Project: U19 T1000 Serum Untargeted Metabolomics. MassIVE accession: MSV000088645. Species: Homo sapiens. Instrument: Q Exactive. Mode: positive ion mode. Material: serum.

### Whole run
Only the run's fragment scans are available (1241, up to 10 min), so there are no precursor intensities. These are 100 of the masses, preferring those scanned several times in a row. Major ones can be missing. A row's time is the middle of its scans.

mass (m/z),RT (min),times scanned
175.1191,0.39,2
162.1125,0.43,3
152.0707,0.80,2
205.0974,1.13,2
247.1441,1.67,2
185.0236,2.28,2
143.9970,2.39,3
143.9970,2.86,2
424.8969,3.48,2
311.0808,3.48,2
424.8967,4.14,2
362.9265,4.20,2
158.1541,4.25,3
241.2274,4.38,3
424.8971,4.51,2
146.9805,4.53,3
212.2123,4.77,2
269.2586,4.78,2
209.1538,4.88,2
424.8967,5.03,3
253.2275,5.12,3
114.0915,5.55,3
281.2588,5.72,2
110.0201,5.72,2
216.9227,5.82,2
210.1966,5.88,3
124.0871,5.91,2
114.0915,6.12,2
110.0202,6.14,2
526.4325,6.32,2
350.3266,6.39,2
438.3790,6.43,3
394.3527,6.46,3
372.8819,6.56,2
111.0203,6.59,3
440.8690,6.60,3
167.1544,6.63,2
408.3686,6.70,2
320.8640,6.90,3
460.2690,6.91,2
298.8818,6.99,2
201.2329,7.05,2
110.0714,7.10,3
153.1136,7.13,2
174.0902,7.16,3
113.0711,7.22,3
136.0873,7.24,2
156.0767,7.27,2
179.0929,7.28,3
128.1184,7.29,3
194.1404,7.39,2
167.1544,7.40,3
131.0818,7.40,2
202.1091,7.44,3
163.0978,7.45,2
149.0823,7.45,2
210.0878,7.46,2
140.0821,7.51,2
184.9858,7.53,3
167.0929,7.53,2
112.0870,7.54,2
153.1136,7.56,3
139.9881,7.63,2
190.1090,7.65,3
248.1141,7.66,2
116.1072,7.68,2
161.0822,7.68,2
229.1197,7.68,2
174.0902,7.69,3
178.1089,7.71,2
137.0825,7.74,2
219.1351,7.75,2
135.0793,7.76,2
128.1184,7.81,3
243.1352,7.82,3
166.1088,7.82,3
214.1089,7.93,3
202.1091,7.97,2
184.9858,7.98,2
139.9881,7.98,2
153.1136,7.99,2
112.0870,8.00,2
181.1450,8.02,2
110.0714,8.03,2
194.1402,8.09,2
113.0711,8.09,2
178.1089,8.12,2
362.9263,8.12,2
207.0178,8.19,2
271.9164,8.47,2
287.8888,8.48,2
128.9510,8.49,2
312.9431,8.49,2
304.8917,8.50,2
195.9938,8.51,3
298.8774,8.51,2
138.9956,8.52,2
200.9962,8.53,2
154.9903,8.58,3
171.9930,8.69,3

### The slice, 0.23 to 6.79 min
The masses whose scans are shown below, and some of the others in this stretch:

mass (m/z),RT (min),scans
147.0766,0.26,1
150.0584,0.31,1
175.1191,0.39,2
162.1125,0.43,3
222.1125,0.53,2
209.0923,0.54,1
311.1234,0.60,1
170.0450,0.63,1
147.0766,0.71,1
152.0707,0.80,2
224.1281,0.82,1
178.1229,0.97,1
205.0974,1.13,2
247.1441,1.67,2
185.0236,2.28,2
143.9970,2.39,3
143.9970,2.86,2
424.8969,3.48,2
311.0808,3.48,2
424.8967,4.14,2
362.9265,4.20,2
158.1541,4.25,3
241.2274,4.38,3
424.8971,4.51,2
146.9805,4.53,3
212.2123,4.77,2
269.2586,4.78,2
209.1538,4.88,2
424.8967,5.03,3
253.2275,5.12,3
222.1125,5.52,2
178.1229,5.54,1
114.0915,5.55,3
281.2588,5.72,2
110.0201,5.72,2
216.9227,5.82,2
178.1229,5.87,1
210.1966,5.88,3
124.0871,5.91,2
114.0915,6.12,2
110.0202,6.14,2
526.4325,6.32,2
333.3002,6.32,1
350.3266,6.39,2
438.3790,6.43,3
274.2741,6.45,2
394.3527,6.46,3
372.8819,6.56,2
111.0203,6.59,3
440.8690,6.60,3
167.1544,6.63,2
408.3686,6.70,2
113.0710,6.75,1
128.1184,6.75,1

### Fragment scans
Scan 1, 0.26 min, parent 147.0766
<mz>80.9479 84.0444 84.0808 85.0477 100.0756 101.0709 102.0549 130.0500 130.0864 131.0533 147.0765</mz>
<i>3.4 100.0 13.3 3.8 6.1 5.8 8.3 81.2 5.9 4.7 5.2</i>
[M+H]+, C5H10N2O3, NC(=O)CCC(N)C(=O)O, Glutamine [level 2]. (Carboxylic acids and derivatives).
Peak assignments: 84.0444 = C4H6NO+ | 101.0709 = C4H9N2O+ | 102.0549 = C4H8NO2+ | 130.0500 = C5H8NO3+ | 147.0765 = C5H11N2O3+ precursor

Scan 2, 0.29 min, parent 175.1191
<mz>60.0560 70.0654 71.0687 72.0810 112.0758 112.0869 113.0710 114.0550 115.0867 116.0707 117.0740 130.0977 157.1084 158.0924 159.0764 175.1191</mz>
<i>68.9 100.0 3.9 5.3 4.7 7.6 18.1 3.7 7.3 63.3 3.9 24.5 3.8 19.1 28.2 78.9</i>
Arginine, C6H14N4O2, [M+H]+, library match (level 2). SMILES N=C(N)NCCCC(N)C(=O)O. Belongs to Carboxylic acids and derivatives.
Peak assignments: 70.0654 = C4H8N+ | 72.0810 = C4H10N+ | 112.0869 = C5H10N3+ | 113.0710 = C5H9N2O+ | 115.0867 = C5H11N2O+ | 116.0707 = C5H10NO2+ | 130.0977 = C5H12N3O+ | 157.1084 = C6H13N4O+ | 158.0924 = C6H12N3O2+ | 175.1191 = C6H15N4O2+ precursor

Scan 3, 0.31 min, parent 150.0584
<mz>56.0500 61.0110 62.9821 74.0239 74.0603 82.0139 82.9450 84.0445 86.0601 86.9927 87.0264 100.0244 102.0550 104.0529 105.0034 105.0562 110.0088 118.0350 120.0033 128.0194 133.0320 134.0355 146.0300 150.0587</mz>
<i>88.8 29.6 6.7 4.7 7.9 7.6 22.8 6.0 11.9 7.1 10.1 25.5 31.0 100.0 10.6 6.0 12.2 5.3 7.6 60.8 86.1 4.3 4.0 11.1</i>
Level 3: C5H11NO2S | [M+H]+ | Methionine or isomer | CSCCC(N)C(=O)O. Compound class: Organic acids and derivatives / Carboxylic acids and derivatives.
Peak assignments: 56.0500 = C3H6N+ | 61.0110 = C2H5S+ | 74.0239 = C2H4NO2+ | 74.0603 = C3H8NO+ | 84.0445 = C4H6NO+ | 87.0264 = C4H7S+ | 102.0550 = C4H8NO2+ | 104.0529 = C4H10NS+ | 133.0320 = C5H9O2S+ | 150.0587 = C5H12NO2S+ precursor

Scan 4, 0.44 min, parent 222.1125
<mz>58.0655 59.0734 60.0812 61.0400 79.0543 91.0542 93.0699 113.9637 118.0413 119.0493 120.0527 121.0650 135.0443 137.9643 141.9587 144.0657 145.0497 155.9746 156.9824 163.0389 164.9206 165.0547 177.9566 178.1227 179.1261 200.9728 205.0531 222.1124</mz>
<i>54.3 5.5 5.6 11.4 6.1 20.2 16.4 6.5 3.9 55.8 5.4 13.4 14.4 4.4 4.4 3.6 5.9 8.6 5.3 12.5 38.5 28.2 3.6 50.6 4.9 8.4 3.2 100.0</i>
Composition C12H16NO3+; not identified further. Confidence 1.00.
Peak assignments: 58.0655 = C3H8N+ | 60.0812 = C3H10N+ | 79.0543 = C6H7+ | 91.0542 = C7H7+ | 93.0699 = C7H9+ | 119.0493 = C8H7O+ | 121.0650 = C8H9O+ | 135.0443 = C8H7O2+ | 144.0657 = C6H10NO3+ | 163.0389 = C9H7O3+ | 165.0547 = C9H9O3+ | 178.1227 = C11H16NO+ | 222.1124 = C12H16NO3+ precursor

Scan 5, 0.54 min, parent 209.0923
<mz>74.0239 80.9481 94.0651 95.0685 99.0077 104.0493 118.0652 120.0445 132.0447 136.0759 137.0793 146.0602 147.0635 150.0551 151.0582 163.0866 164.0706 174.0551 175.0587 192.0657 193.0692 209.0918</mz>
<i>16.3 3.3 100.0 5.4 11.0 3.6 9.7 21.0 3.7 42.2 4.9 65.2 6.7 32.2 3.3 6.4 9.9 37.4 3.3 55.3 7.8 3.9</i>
Kynurenine, C10H12N2O3, [M+H]+, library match (level 2). SMILES Nc1ccccc1C(=O)CC(N)C(=O)O. (Organic oxygen compounds > Organooxygen compounds).
Peak assignments: 74.0239 = C2H4NO2+ | 94.0651 = C6H8N+ | 99.0077 = C4H3O3+ | 104.0493 = C7H6N+ | 118.0652 = C8H8N+ | 120.0445 = C7H6NO+ | 132.0447 = C8H6NO+ | 136.0759 = C8H10NO+ | 146.0602 = C9H8NO+ | 150.0551 = C8H8NO2+ | 163.0866 = C9H11N2O+ | 164.0706 = C9H10NO2+ | 174.0551 = C10H8NO2+ | 192.0657 = C10H10NO3+ | 209.0918 = C10H13N2O3+ precursor

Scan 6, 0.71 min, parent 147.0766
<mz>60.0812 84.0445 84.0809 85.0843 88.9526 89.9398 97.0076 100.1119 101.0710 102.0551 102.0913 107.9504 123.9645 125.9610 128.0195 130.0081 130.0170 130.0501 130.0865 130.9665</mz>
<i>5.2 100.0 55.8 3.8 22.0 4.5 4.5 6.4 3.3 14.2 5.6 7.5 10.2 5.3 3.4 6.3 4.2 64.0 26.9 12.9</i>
Glutamine, NC(=O)CCC(N)C(=O)O; C5H10N2O3, [M+H]+. No standard was run. Confidence 0.95. Likely class: Carboxylic acids and derivatives.
Peak assignments: 60.0812 = C3H10N+ | 84.0445 = C4H6NO+ | 102.0551 = C4H8NO2+ | 130.0501 = C5H8NO3+
Ranked candidates for C5H10N2O3 [M+H]+: Glutamine, NC(=O)CCC(N)C(=O)O, p=95% | other, p=5%

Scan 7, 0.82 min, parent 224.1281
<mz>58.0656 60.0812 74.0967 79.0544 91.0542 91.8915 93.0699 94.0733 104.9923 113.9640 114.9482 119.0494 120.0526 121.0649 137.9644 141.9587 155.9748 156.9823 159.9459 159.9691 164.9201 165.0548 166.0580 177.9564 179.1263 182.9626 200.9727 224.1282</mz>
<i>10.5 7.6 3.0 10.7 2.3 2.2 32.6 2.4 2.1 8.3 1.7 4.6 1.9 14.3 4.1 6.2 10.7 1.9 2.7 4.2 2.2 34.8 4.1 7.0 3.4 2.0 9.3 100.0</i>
Composition C12H18NO3+; not identified further. Confidence 1.00.
Peak assignments: 58.0656 = C3H8N+ | 60.0812 = C3H10N+ | 74.0967 = C4H12N+ | 79.0544 = C6H7+ | 91.0542 = C7H7+ | 93.0699 = C7H9+ | 119.0494 = C8H7O+ | 121.0649 = C8H9O+ | 165.0548 = C9H9O3+ | 224.1282 = C12H18NO3+ precursor

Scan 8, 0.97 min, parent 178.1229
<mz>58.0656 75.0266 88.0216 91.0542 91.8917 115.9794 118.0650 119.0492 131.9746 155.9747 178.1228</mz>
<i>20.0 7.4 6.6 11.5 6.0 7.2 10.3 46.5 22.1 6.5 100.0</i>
Composition C11H16NO+; not identified further. Confidence 0.99.
Peak assignments: 58.0656 = C3H8N+ | 91.0542 = C7H7+ | 118.0650 = C8H8N+ | 119.0492 = C8H7O+ | 178.1228 = C11H16NO+ precursor

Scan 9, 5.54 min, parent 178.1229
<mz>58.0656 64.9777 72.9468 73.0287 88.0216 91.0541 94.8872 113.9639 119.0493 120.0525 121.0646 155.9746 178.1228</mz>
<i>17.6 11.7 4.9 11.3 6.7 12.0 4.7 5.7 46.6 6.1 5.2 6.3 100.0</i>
Composition C11H16NO+; not identified further. Confidence 1.00.
Peak assignments: 58.0656 = C3H8N+ | 91.0541 = C7H7+ | 119.0493 = C8H7O+ | 121.0646 = C8H9O+ | 178.1228 = C11H16NO+ precursor

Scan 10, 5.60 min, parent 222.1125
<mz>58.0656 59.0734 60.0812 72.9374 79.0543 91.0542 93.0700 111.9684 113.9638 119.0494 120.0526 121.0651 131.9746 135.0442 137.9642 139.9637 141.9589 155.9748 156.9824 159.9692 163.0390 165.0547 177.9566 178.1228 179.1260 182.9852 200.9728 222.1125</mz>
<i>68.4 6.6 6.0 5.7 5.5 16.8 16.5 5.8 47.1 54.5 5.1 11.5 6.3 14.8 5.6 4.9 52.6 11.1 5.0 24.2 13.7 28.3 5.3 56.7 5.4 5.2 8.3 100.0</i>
Composition C12H16NO3+; not identified further. Confidence 1.00.
Peak assignments: 58.0656 = C3H8N+ | 60.0812 = C3H10N+ | 79.0543 = C6H7+ | 91.0542 = C7H7+ | 93.0700 = C7H9+ | 119.0494 = C8H7O+ | 121.0651 = C8H9O+ | 135.0442 = C8H7O2+ | 163.0390 = C9H7O3+ | 165.0547 = C9H9O3+ | 178.1228 = C11H16NO+ | 222.1125 = C12H16NO3+ precursor

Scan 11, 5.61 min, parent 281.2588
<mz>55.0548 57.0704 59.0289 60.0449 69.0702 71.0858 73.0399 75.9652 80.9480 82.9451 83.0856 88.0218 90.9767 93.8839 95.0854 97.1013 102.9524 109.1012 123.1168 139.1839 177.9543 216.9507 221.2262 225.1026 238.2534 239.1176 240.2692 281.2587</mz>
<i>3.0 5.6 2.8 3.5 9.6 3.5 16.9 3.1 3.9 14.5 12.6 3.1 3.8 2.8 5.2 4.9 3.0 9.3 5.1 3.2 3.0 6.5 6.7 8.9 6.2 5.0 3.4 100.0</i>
Composition C17H33N2O+; not identified further. This ion alone may not settle the call. Confidence 0.92.
Peak assignments: 55.0548 = C4H7+ | 57.0704 = C4H9+ | 60.0449 = C2H6NO+ | 69.0702 = C5H9+ | 71.0858 = C5H11+ | 73.0399 = C2H5N2O+ | 83.0856 = C6H11+ | 95.0854 = C7H11+ | 97.1013 = C7H13+ | 109.1012 = C8H13+ | 123.1168 = C9H15+ | 221.2262 = C16H29+ | 238.2534 = C16H32N+ | 281.2587 = C17H33N2O+ precursor

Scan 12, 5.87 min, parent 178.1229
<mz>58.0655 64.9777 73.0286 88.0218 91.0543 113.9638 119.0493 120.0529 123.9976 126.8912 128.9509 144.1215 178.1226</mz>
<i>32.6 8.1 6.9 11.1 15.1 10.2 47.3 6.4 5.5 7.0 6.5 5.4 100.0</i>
Composition C11H16NO+; not identified further. Confidence 1.00.
Peak assignments: 58.0655 = C3H8N+ | 91.0543 = C7H7+ | 119.0493 = C8H7O+ | 178.1226 = C11H16NO+ precursor

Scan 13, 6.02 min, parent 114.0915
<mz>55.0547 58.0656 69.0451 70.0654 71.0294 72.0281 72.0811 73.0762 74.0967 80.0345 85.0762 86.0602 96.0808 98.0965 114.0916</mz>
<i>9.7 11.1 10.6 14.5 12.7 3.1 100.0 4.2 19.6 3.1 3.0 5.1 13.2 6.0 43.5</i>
Composition C6H12NO+; not identified further. Confidence 1.00.
Peak assignments: 55.0547 = C4H7+ | 58.0656 = C3H8N+ | 70.0654 = C4H8N+ | 72.0811 = C4H10N+ | 86.0602 = C4H8NO+ | 96.0808 = C6H10N+ | 114.0916 = C6H12NO+ precursor

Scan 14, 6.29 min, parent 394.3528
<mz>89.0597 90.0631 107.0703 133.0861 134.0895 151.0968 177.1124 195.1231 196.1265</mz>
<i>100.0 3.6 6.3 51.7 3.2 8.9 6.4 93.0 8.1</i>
Likely formula C21H44O5 ([M+NH4]+, ion C21H48NO5+). Confidence 0.98. Likely class: Organooxygen compounds.
Peak assignments: 107.0703 = C4H11O3+ | 151.0968 = C6H15O4+ | 195.1231 = C8H19O5+
Ranked candidates for C21H44O5 [M+NH4]+: 2-[2-[2-(2-tridecoxyethoxy)ethoxy]ethoxy]ethanol, CCCCCCCCCCCCCOCCOCCOCCOCCO, p=13% | 2-[2-[2-(2-tridecan-7-yloxyethoxy)ethoxy]ethoxy]ethanol, CCCCCCC(CCCCCC)OCCOCCOCCOCCO, p=6% | CCCCCCCCCCCC(C)OCCOCCOCCOCCO (in silico), p=4% | other, p=77%

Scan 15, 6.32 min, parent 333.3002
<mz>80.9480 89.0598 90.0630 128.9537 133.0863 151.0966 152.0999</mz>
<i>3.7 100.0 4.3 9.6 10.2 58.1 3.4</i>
[M+H]+ of C19H40O4; probably 2-[2-(2-tridecoxyethoxy)ethoxy]ethanol, CCCCCCCCCCCCCOCCOCCOCCO or a near isomer. Confidence 0.70. Likely class: Organooxygen compounds.
Peak assignments: 151.0966 = C6H15O4+

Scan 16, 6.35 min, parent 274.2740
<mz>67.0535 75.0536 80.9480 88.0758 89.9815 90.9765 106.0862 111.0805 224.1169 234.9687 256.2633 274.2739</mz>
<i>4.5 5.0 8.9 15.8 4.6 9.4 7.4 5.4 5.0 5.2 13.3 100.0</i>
Composition C16H36NO2+; not identified further. Confidence 1.00. Likely class: Fatty Acyls.
Peak assignments: 67.0535 = C5H7+ | 111.0805 = C7H11O+ | 256.2633 = C16H34NO+ | 274.2739 = C16H36NO2+ precursor

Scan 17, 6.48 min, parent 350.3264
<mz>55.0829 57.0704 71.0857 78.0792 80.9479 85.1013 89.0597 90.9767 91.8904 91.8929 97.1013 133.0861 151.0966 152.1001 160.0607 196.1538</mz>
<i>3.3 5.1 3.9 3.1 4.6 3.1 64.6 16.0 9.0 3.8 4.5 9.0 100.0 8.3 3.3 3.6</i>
Elutes with scan 15, and the two masses fit one molecule, C19H40O4, as [M+H]+ there and [M+NH4]+ here. The ion is then C19H44NO4+.
Peak assignments: 57.0704 = C4H9+ | 97.1013 = C7H13+ | 151.0966 = C6H15O4+
Ranked candidates for C19H40O4 [M+NH4]+: 2-[2-(2-tridecoxyethoxy)ethoxy]ethanol, CCCCCCCCCCCCCOCCOCCOCCO, p=50% | 2-[2-(2-tridecan-2-yloxyethoxy)ethoxy]ethanol, CCCCCCCCCCCC(C)OCCOCCOCCO, p=9% | other, p=41%

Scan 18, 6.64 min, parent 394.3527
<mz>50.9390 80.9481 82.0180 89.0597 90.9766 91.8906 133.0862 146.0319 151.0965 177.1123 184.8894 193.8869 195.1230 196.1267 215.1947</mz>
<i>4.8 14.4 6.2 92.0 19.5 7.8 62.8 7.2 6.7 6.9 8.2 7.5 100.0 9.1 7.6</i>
Likely formula C21H44O5 ([M+NH4]+, ion C21H48NO5+). Confidence 0.95. Likely class: Organooxygen compounds.
Peak assignments: 151.0965 = C6H15O4+ | 195.1230 = C8H19O5+
Ranked candidates for C21H44O5 [M+NH4]+: 2-[2-[2-(2-tridecoxyethoxy)ethoxy]ethoxy]ethanol, CCCCCCCCCCCCCOCCOCCOCCOCCO, p=13% | 2-[2-[2-(2-tridecan-7-yloxyethoxy)ethoxy]ethoxy]ethanol, CCCCCCC(CCCCCC)OCCOCCOCCOCCO, p=6% | CCCCCCCCCCCC(C)OCCOCCOCCOCCO (in silico), p=4% | other, p=77%

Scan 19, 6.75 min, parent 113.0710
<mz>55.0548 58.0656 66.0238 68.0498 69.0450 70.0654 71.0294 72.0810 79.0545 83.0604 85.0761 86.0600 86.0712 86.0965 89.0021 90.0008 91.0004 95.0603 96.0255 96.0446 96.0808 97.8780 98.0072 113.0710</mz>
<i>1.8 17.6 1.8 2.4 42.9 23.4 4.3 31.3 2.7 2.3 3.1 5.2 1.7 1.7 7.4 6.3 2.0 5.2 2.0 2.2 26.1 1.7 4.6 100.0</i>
Likely formula C5H8N2O ([M+H]+, ion C5H9N2O+). Confidence 0.97.
Peak assignments: 55.0548 = C4H7+ | 58.0656 = C3H8N+ | 68.0498 = C4H6N+ | 69.0450 = C3H5N2+ | 70.0654 = C4H8N+ | 83.0604 = C4H7N2+ | 85.0761 = C4H9N2+ | 86.0600 = C4H8NO+ | 95.0603 = C5H7N2+ | 96.0446 = C5H6NO+ | 113.0710 = C5H9N2O+ precursor
Ranked candidates for C5H8N2O [M+H]+: morpholine-4-carbonitrile, N#CN1CCOCC1, p=46% | OCCn1ccnc1, p=8% | 2,3,7,7a-tetrahydroimidazo[5,1-b][1,3]oxazole, C1=NCC2OCCN12, p=3% | other, p=43%

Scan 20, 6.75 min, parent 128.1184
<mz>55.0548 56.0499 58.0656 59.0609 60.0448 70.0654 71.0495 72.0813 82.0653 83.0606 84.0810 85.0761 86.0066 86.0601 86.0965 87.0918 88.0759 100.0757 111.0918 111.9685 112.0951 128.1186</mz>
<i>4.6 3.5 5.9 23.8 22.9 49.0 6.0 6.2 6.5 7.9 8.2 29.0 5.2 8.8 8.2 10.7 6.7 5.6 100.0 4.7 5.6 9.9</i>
Composition C6H14N3+; not identified further. Confidence 1.00.
Peak assignments: 55.0548 = C4H7+ | 58.0656 = C3H8N+ | 59.0609 = C2H7N2+ | 70.0654 = C4H8N+ | 72.0813 = C4H10N+ | 82.0653 = C5H8N+ | 83.0606 = C4H7N2+ | 84.0810 = C5H10N+ | 85.0761 = C4H9N2+ | 86.0965 = C5H12N+ | 87.0918 = C4H11N2+ | 111.0918 = C6H11N2+ | 128.1186 = C6H14N3+ precursor
Ranked candidates for C6H13N3 [M+H]+: 2-(2-methyl-4,5-dihydroimidazol-1-yl)ethanamine, CC1=NCCN1CCN, p=10% | other, p=90%

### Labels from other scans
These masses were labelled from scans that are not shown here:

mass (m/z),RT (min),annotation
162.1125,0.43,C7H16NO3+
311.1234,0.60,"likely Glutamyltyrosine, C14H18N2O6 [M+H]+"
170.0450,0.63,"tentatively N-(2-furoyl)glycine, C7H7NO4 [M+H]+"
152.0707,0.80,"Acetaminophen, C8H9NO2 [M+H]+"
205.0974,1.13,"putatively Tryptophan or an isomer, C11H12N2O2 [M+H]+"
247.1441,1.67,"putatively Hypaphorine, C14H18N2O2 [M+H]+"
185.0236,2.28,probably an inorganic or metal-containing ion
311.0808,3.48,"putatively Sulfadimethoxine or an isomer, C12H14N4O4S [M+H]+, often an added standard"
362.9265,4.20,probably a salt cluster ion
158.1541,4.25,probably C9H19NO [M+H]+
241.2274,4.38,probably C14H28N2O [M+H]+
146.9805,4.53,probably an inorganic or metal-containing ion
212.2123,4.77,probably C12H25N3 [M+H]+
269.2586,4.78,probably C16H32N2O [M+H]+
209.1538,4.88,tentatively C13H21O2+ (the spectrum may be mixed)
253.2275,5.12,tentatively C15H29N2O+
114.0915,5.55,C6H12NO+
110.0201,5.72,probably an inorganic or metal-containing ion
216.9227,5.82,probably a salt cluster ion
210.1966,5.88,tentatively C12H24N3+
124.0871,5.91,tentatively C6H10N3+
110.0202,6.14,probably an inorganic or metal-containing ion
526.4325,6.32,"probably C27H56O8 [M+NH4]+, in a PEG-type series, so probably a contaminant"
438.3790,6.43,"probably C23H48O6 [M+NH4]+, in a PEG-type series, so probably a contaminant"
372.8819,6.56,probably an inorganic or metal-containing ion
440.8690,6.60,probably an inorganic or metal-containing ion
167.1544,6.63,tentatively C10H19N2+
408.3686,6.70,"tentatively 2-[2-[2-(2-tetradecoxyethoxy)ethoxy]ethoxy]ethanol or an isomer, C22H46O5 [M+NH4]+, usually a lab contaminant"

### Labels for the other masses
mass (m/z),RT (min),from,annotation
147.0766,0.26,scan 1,"putatively Glutamine, C5H10N2O3 [M+H]+"
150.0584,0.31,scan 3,"tentatively Methionine or an isomer, C5H11NO2S [M+H]+"
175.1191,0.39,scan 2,"putatively Arginine, C6H14N4O2 [M+H]+"
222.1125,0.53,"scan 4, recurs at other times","C12H16NO3+ (perhaps background, or a peak's tail)"
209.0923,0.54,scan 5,"putatively Kynurenine, C10H12N2O3 [M+H]+"
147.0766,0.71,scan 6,"Glutamine, C5H10N2O3 [M+H]+"
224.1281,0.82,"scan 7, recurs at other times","C12H18NO3+ (perhaps background, or a peak's tail)"
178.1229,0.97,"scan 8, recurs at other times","C11H16NO+ (perhaps background, or a peak's tail)"
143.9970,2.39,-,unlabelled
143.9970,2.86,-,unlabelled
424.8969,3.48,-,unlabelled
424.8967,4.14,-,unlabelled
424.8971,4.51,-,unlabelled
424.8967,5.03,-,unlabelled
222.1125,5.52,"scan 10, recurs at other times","C12H16NO3+ (perhaps background, or a peak's tail)"
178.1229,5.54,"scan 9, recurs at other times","C11H16NO+ (perhaps background, or a peak's tail)"
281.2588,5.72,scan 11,probably C17H33N2O+
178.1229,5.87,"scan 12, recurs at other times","C11H16NO+ (perhaps background, or a peak's tail)"
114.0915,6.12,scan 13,C6H12NO+
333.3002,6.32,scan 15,"likely 2-[2-(2-tridecoxyethoxy)ethoxy]ethanol or an isomer, C19H40O4 [M+H]+, usually a lab contaminant"
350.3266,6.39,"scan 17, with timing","probably [M+NH4]+ of the molecule that gives 333.3002 (likely 2-[2-(2-tridecoxyethoxy)ethoxy]ethanol or an isomer), usually a lab contaminant"
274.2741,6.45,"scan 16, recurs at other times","C16H36NO2+ (perhaps background, or a peak's tail)"
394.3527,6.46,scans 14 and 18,"probably C21H44O5 [M+NH4]+, in a PEG-type series, so probably a contaminant"
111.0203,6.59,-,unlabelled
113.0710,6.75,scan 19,probably C5H8N2O [M+H]+
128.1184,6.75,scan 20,C6H14N3+

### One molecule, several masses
- At 6.32 min, 2 masses probably come from one molecule, likely 2-[2-(2-tridecoxyethoxy)ethoxy]ethanol or an isomer (C19H40O4), usually a lab contaminant: 333.3002 [M+H]+ and 350.3266 [M+NH4]+.